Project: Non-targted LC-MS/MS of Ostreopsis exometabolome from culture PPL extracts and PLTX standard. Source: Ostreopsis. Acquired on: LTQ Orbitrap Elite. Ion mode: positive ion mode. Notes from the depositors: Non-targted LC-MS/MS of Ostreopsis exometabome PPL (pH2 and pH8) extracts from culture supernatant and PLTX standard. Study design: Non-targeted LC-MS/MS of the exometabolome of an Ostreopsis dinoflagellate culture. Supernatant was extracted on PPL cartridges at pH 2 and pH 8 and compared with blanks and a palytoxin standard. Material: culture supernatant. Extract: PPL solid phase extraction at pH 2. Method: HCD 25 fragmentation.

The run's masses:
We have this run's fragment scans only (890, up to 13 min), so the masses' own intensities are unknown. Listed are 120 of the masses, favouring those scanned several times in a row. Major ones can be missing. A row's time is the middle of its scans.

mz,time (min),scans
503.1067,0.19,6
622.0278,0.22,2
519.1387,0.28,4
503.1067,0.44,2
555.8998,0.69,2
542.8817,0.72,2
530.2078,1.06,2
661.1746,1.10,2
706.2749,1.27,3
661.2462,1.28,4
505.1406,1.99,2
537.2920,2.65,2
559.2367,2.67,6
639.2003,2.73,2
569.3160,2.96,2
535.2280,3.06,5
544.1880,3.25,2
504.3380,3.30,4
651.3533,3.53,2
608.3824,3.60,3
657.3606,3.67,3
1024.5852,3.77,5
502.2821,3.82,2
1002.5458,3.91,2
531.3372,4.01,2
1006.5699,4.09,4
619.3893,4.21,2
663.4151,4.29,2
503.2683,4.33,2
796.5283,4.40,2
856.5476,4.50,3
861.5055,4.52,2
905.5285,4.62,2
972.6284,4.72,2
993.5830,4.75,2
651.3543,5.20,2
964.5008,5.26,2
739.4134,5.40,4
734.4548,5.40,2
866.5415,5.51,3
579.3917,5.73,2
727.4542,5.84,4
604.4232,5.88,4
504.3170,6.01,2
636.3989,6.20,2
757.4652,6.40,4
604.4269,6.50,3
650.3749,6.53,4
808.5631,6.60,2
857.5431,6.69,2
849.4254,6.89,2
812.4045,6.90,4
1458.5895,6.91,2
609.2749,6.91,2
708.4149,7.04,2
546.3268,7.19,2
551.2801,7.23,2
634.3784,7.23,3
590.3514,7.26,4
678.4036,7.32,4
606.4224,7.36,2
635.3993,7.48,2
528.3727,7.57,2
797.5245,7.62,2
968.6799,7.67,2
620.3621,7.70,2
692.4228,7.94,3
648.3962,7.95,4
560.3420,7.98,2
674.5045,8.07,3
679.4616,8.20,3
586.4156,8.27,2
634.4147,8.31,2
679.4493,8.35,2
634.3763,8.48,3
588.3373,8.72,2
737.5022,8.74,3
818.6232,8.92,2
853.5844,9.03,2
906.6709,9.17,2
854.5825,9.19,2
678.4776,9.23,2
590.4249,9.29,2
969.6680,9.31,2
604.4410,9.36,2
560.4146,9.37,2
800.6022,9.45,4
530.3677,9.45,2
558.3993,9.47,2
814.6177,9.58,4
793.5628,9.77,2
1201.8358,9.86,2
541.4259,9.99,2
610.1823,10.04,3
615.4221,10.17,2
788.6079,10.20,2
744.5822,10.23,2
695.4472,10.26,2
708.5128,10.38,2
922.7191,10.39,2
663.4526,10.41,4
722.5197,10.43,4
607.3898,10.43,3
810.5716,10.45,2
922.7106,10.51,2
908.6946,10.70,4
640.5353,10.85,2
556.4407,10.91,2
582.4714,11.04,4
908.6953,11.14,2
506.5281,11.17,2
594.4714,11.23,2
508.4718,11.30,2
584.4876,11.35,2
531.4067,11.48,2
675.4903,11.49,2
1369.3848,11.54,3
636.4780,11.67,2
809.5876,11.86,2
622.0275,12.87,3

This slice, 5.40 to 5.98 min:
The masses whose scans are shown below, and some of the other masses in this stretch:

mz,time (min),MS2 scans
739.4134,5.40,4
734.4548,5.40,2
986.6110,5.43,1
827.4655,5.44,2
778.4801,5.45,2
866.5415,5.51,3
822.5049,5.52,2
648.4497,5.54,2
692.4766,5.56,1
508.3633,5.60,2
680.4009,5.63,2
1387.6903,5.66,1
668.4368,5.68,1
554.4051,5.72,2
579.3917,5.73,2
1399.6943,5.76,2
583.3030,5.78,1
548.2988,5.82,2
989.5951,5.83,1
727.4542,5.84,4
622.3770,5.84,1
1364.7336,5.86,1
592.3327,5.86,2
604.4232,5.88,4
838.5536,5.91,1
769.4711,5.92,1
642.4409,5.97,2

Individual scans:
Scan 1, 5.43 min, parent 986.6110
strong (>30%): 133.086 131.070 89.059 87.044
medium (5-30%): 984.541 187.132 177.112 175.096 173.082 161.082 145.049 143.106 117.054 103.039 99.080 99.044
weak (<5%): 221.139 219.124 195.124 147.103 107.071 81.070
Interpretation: C44H92NO22+; most likely C44H88O22 as [M+NH4]+. No structure assigned. Estimated probability 0.77.
Peak formulas, by exact mass: 81.070: C6H9+ | 87.044: C4H7O2+ | 89.059: C4H9O2+ | 99.044: C5H7O2+ | 99.080: C6H11O+ | 103.039: C4H7O3+ | 107.071: C4H11O3+ | 117.054: C5H9O3+ | 131.070: C6H11O3+ | 143.106: C8H15O2+ | 145.049: C6H9O4+ | 175.096: C8H15O4+ | 177.112: C8H17O4+ | 187.132: C10H19O3+

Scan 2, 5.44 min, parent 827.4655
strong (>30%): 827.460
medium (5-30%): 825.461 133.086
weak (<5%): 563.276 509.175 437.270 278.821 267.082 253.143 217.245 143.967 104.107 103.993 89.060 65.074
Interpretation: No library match. No confident formula. Small ions: 104.107 C5H14NO+, 89.060 C4H9O2+.

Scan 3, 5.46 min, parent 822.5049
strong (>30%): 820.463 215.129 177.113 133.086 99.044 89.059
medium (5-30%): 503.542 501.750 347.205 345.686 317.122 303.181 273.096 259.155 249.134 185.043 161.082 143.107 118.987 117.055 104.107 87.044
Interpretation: Best ion formula, uncertain: C37H76NO18+. This scan alone may not settle the call. Estimated probability 0.82.
Peak formulas, by exact mass: 87.044: C4H7O2+ | 89.059: C4H9O2+ | 99.044: C5H7O2+ | 117.055: C5H9O3+ | 143.107: C8H15O2+ | 249.134: C11H21O6+ | 259.155: C16H21NO2+• | 273.096: C12H17O7+ | 303.181: C18H25NO3+• | 317.122: C14H21O8+ | 347.205: C17H31O7+

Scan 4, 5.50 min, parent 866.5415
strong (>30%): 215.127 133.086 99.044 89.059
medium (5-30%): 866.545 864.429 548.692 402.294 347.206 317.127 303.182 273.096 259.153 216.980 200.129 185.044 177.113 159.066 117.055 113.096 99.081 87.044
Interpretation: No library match. No confident formula. Small ions: 117.055 C5H9O3+, 113.096 C7H13O+, 99.081 C6H11O+, 89.059 C4H9O2+, 87.044 C4H7O2+.

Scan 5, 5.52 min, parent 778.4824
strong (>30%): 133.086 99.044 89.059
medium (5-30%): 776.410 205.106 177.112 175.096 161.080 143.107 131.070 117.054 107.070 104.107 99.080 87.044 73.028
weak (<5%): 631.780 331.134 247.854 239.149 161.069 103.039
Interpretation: C35H72NO17+; most likely C35H68O17 as [M+NH4]+. No structure assigned. Estimated probability 0.95.
Peak formulas, by exact mass: 73.028: C3H5O2+ | 87.044: C4H7O2+ | 89.059: C4H9O2+ | 99.044: C5H7O2+ | 99.080: C6H11O+ | 107.070: C4H11O3+ | 117.054: C5H9O3+ | 131.070: C6H11O3+ | 143.107: C8H15O2+ | 161.080: C7H13O4+ | 175.096: C8H15O4+ | 177.112: C8H17O4+ | 205.106: C9H17O5+ | 239.149: C10H23O6+
Structure candidates for C35H68O17 [M+NH4]+, most likely first: C#CCOCCOCCOCCOCCOCCOCCOCCOCCOCCOCCOCCOCCOCCOCCOCCOCCO (0.16) | something else (0.84)

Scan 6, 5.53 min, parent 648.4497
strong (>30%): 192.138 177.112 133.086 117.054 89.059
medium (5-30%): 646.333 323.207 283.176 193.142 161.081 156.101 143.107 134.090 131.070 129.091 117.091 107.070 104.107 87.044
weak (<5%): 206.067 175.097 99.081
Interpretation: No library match. Tentative formulas, best first: C34H66NO8S+ 0.33; C37H62NO8+ 0.12. Small ions: 143.107 C8H15O2+, 131.070 C6H11O3+, 129.091 C7H13O2+, 117.091 C6H13O2+, 117.054 C5H9O3+, 107.070 C4H11O3+, 104.107 C5H14NO+, 89.059 C4H9O2+, 87.044 C4H7O2+.

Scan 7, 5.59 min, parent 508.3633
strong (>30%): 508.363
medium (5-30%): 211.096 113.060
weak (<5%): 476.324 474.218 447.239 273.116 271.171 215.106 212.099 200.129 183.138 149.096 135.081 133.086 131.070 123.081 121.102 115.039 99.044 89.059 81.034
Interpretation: Best ion formula, uncertain: C29H50NO6+. This scan alone may not settle the call. Estimated probability 0.80.
Peak formulas, by exact mass: 113.060: C6H9O2+ | 123.081: C8H11O+ | 131.070: C6H11O3+ | 149.096: C10H13O+ | 211.096: C11H15O4+ | 215.106: C14H15O2+ | 508.363: C29H50NO6+ precursor

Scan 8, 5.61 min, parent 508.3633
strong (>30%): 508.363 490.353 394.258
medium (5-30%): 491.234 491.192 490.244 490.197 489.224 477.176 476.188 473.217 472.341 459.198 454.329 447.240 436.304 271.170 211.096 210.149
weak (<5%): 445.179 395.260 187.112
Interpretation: Best ion formula, uncertain: C29H50NO6+. Estimated probability 0.81.
Peak formulas, by exact mass: 187.112: C13H15O+ | 210.149: C12H20NO2+ | 211.096: C11H15O4+ | 271.170: C18H23O2+ | 394.258: C22H36NO5+ | 436.304: C25H42NO5+ (loss of C4H8O) | 472.341: C29H46NO4+ (loss of 2 H2O) | 490.353: C29H48NO5+ (loss of H2O) | 508.363: C29H50NO6+ precursor
Structure candidates for C29H49NO6 [M+H]+, most likely first: CCC1C(O)C2C(CC(O)C3(C)C(C(C)CCC(=O)NCCC(=O)O)CCC23)C2(C)CCC(O)CC12 (0.08) | CC(C)OC(=O)CNC(=O)CCC(C)C1CCC2C3C(O)CC4CC(O)CCC4(C)C3CC(O)C12C (0.04) | something else (0.88)

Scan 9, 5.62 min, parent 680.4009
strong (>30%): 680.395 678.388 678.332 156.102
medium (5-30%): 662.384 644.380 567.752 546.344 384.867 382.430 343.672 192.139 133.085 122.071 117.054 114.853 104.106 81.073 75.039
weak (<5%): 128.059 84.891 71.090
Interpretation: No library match. No confident formula. Small ions: 156.102 C8H14NO2+, 122.071 C6H8N3+, 117.054 C5H9O3+, 104.106 C5H14NO+.

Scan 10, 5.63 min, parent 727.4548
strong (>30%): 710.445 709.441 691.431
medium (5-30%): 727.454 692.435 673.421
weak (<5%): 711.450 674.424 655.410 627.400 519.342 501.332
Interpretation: C41H63N2O9+; most likely C41H62N2O9 as [M+H]+. No structure assigned. Estimated probability 0.76.
Peak formulas, by exact mass: 673.421: C41H57N2O6+ (loss of 3 H2O) | 691.431: C41H59N2O7+ (loss of 2 H2O) | 709.441: C41H61N2O8+ (loss of H2O) | 727.454: C41H63N2O9+ precursor

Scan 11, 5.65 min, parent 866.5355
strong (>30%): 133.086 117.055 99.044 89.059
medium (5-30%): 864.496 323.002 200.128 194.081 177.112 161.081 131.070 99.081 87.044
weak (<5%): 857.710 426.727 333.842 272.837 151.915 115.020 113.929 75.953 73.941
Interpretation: C39H80NO19+; most likely C39H76O19 as [M+NH4]+. No structure assigned. Estimated probability 0.81.
Peak formulas, by exact mass: 87.044: C4H7O2+ | 89.059: C4H9O2+ | 99.044: C5H7O2+ | 99.081: C6H11O+ | 117.055: C5H9O3+ | 131.070: C6H11O3+ | 161.081: C7H13O4+ | 177.112: C8H17O4+ | 194.081: C10H12NO3+ | 200.128: C10H18NO3+ | 323.002: C13H7O10+

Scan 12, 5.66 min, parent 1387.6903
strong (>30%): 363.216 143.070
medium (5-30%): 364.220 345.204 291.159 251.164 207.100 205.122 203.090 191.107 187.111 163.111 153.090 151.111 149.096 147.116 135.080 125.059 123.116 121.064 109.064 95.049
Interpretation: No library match. No confident formula. Small ions: 149.096 C10H13O+, 147.116 C11H15+, 143.070 C7H11O3+, 135.080 C9H11O+, 123.116 C9H15+.

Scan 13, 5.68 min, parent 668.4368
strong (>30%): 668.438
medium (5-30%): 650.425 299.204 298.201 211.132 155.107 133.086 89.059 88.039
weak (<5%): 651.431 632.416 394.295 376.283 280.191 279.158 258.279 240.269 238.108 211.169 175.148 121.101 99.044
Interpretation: The ion is C36H62NO10+. Estimated probability 0.93.
Peak formulas, by exact mass: 88.039: C3H6NO2+ | 99.044: C5H7O2+ | 121.101: C9H13+ | 155.107: C9H15O2+ | 175.148: C13H19+ | 211.132: C12H19O3+ | 211.169: C13H23O2+ | 238.108: C12H16NO4+ | 240.269: C16H34N+ | 258.279: C16H36NO+ | 279.158: C16H23O4+ | 280.191: C16H26NO3+ | 298.201: C16H28NO4+ | 376.283: C23H38NO3+ | 394.295: C23H40NO4+ | 632.416: C36H58NO8+ (loss of 2 H2O) | 650.425: C36H60NO9+ (loss of H2O) | 668.438: C36H62NO10+ precursor

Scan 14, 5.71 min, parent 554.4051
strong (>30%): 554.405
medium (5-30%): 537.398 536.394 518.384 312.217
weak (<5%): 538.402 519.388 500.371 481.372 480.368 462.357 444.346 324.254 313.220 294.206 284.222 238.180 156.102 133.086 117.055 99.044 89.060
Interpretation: The ion is C31H56NO7+. Estimated probability 0.91.
Peak formulas, by exact mass: 156.102: C8H14NO2+ | 284.222: C16H30NO3+ | 294.206: C17H28NO3+ | 312.217: C17H30NO4+ | 462.357: C28H48NO4+ (loss of C3H8O3) | 480.368: C28H50NO5+ (loss of C3H6O2) | 500.371: C31H50NO4+ (loss of 3 H2O) | 518.384: C31H52NO5+ (loss of 2 H2O) | 536.394: C31H54NO6+ (loss of H2O) | 554.405: C31H56NO7+ precursor

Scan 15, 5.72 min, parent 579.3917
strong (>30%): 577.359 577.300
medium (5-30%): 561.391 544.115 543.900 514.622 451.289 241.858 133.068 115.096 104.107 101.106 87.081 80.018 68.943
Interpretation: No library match. No confident formula. Small ions: 104.107 C5H14NO+, 87.081 C5H11O+.

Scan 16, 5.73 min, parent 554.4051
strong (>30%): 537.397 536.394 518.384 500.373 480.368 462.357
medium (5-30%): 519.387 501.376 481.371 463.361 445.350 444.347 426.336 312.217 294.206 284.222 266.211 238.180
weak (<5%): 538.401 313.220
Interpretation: C31H56NO7+; most likely C31H55NO7 as [M+H]+. No structure assigned. Estimated probability 0.73.
Peak formulas, by exact mass: 238.180: C14H24NO2+ | 266.211: C16H28NO2+ | 284.222: C16H30NO3+ | 294.206: C17H28NO3+ | 312.217: C17H30NO4+ | 426.336: C28H44NO2+ | 444.347: C28H46NO3+ | 462.357: C28H48NO4+ (loss of C3H8O3) | 480.368: C28H50NO5+ (loss of C3H6O2) | 500.373: C31H50NO4+ (loss of 3 H2O) | 518.384: C31H52NO5+ (loss of 2 H2O) | 536.394: C31H54NO6+ (loss of H2O)

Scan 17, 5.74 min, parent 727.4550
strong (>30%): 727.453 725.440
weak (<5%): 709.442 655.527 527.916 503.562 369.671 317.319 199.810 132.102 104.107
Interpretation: Best ion formula, uncertain: C41H63N2O9+. This scan alone may not settle the call.

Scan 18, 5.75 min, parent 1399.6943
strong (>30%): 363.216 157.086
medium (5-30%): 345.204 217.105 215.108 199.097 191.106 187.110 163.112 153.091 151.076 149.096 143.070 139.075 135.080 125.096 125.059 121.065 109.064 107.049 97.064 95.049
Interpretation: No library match. No confident formula. Small ions: 163.112 C11H15O+, 157.086 C8H13O3+, 153.091 C9H13O2+, 151.076 C9H11O2+, 149.096 C10H13O+, 143.070 C7H11O3+, 135.080 C9H11O+, 125.059 C7H9O2+, 121.065 C8H9O+, 107.049 C7H7O+, 95.049 C6H7O+.

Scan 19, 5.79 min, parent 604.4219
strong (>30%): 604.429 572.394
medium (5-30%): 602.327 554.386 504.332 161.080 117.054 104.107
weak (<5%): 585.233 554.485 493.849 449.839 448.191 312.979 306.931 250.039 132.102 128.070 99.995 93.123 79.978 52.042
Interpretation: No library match. No confident formula. Mass differences fit CH4O to 572.394. Small ions: 117.054 C5H9O3+, 104.107 C5H14NO+.

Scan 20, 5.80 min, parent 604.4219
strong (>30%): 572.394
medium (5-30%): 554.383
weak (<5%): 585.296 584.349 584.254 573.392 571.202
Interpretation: The ion is C35H58NO7+. This scan alone may not settle the call. Estimated probability 0.95.
Peak formulas, by exact mass: 554.383: C34H52NO5+ | 572.394: C34H54NO6+ (loss of CH4O)

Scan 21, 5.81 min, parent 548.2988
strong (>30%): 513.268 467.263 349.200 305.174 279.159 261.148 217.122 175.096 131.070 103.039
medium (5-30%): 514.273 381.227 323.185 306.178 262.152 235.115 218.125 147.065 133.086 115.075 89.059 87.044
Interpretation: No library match. No confident formula. Small ions: 131.070 C6H11O3+, 115.075 C6H11O2+, 103.039 C4H7O3+, 89.059 C4H9O2+, 87.044 C4H7O2+.

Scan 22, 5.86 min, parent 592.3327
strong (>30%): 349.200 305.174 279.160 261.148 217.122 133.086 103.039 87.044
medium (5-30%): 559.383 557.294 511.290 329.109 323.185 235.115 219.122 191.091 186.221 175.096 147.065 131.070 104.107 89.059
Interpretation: C28H50NO12+; most likely C28H46O12 as [M+NH4]+. No structure assigned. Estimated probability 0.99.
Peak formulas, by exact mass: 87.044: C4H7O2+ | 89.059: C4H9O2+ | 103.039: C4H7O3+ | 131.070: C6H11O3+ | 147.065: C6H11O4+ | 175.096: C8H15O4+ | 186.221: C12H28N+ | 191.091: C8H15O5+ | 217.122: C14H17O2+ | 219.122: C10H19O5+ | 261.148: C16H21O3+ | 279.160: C16H23O4+ | 305.174: C18H25O4+ | 323.185: C18H27O5+ | 329.109: C14H19NO8+• | 511.290: C27H43O9+ | 557.294: C28H45O11+ (loss of H2O + NH3)

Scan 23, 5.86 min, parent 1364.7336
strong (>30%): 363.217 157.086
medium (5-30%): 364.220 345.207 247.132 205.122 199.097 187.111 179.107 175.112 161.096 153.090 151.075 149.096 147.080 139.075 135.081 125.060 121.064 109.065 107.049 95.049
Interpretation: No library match. No confident formula. Small ions: 157.086 C8H13O3+, 149.096 C10H13O+, 135.081 C9H11O+, 125.060 C7H9O2+, 109.065 C7H9O+, 95.049 C6H7O+.

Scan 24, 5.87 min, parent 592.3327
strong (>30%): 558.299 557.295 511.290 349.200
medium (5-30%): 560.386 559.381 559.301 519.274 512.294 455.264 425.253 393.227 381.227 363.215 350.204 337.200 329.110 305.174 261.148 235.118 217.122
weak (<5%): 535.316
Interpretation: C28H50NO12+; most likely C28H46O12 as [M+NH4]+. No structure assigned. This scan alone may not settle the call. Estimated probability 0.93.
Peak formulas, by exact mass: 217.122: C14H17O2+ | 235.118: C10H19O6+ | 261.148: C16H21O3+ | 305.174: C18H25O4+ | 337.200: C19H29O5+ | 381.227: C21H33O6+ | 425.253: C23H37O7+ | 455.264: C24H39O8+ | 511.290: C27H43O9+ | 557.295: C28H45O11+ (loss of H2O + NH3)

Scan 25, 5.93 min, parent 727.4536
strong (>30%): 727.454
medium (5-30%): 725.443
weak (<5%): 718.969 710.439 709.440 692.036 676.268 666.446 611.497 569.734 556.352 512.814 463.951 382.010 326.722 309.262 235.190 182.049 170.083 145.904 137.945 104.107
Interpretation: Best ion formula, uncertain: C41H63N2O9+. This scan alone may not settle the call.

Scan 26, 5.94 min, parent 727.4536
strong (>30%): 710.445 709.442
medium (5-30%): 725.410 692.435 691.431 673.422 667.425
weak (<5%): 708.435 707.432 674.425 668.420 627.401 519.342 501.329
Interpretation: C41H63N2O9+; most likely C41H62N2O9 as [M+H]+. No structure assigned. Estimated probability 0.75.
Peak formulas, by exact mass: 519.342: C29H47N2O6+ | 673.422: C41H57N2O6+ (loss of 3 H2O) | 691.431: C41H59N2O7+ (loss of 2 H2O) | 692.435: C41H60N2O7+• | 709.442: C41H61N2O8+ (loss of H2O)

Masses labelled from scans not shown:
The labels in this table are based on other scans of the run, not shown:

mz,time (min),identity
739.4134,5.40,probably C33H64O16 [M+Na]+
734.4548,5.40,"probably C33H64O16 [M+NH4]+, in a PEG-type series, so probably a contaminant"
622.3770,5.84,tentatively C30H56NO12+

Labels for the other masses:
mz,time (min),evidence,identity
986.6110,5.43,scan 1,probably C44H88O22 [M+NH4]+
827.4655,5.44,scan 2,unlabelled
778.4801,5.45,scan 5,"probably C35H68O17 [M+NH4]+, in a PEG-type series, so probably a contaminant"
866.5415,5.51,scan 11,probably C39H76O19 [M+NH4]+
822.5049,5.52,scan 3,"tentatively C37H76NO18+, in a PEG-type series, so probably a contaminant"
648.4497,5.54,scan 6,unlabelled
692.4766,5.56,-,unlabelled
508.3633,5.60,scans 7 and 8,tentatively C29H50NO6+
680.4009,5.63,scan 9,unlabelled
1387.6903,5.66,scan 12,unlabelled
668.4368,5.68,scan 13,C36H62NO10+
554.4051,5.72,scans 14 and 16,probably C31H55NO7 [M+H]+
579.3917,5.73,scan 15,unlabelled
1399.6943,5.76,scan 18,unlabelled
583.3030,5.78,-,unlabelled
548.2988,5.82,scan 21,unlabelled
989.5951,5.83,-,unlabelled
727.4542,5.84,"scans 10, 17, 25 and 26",probably C41H62N2O9 [M+H]+
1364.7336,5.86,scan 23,unlabelled
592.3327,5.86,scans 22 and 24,probably C28H46O12 [M+NH4]+
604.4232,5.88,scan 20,probably C35H58NO7+
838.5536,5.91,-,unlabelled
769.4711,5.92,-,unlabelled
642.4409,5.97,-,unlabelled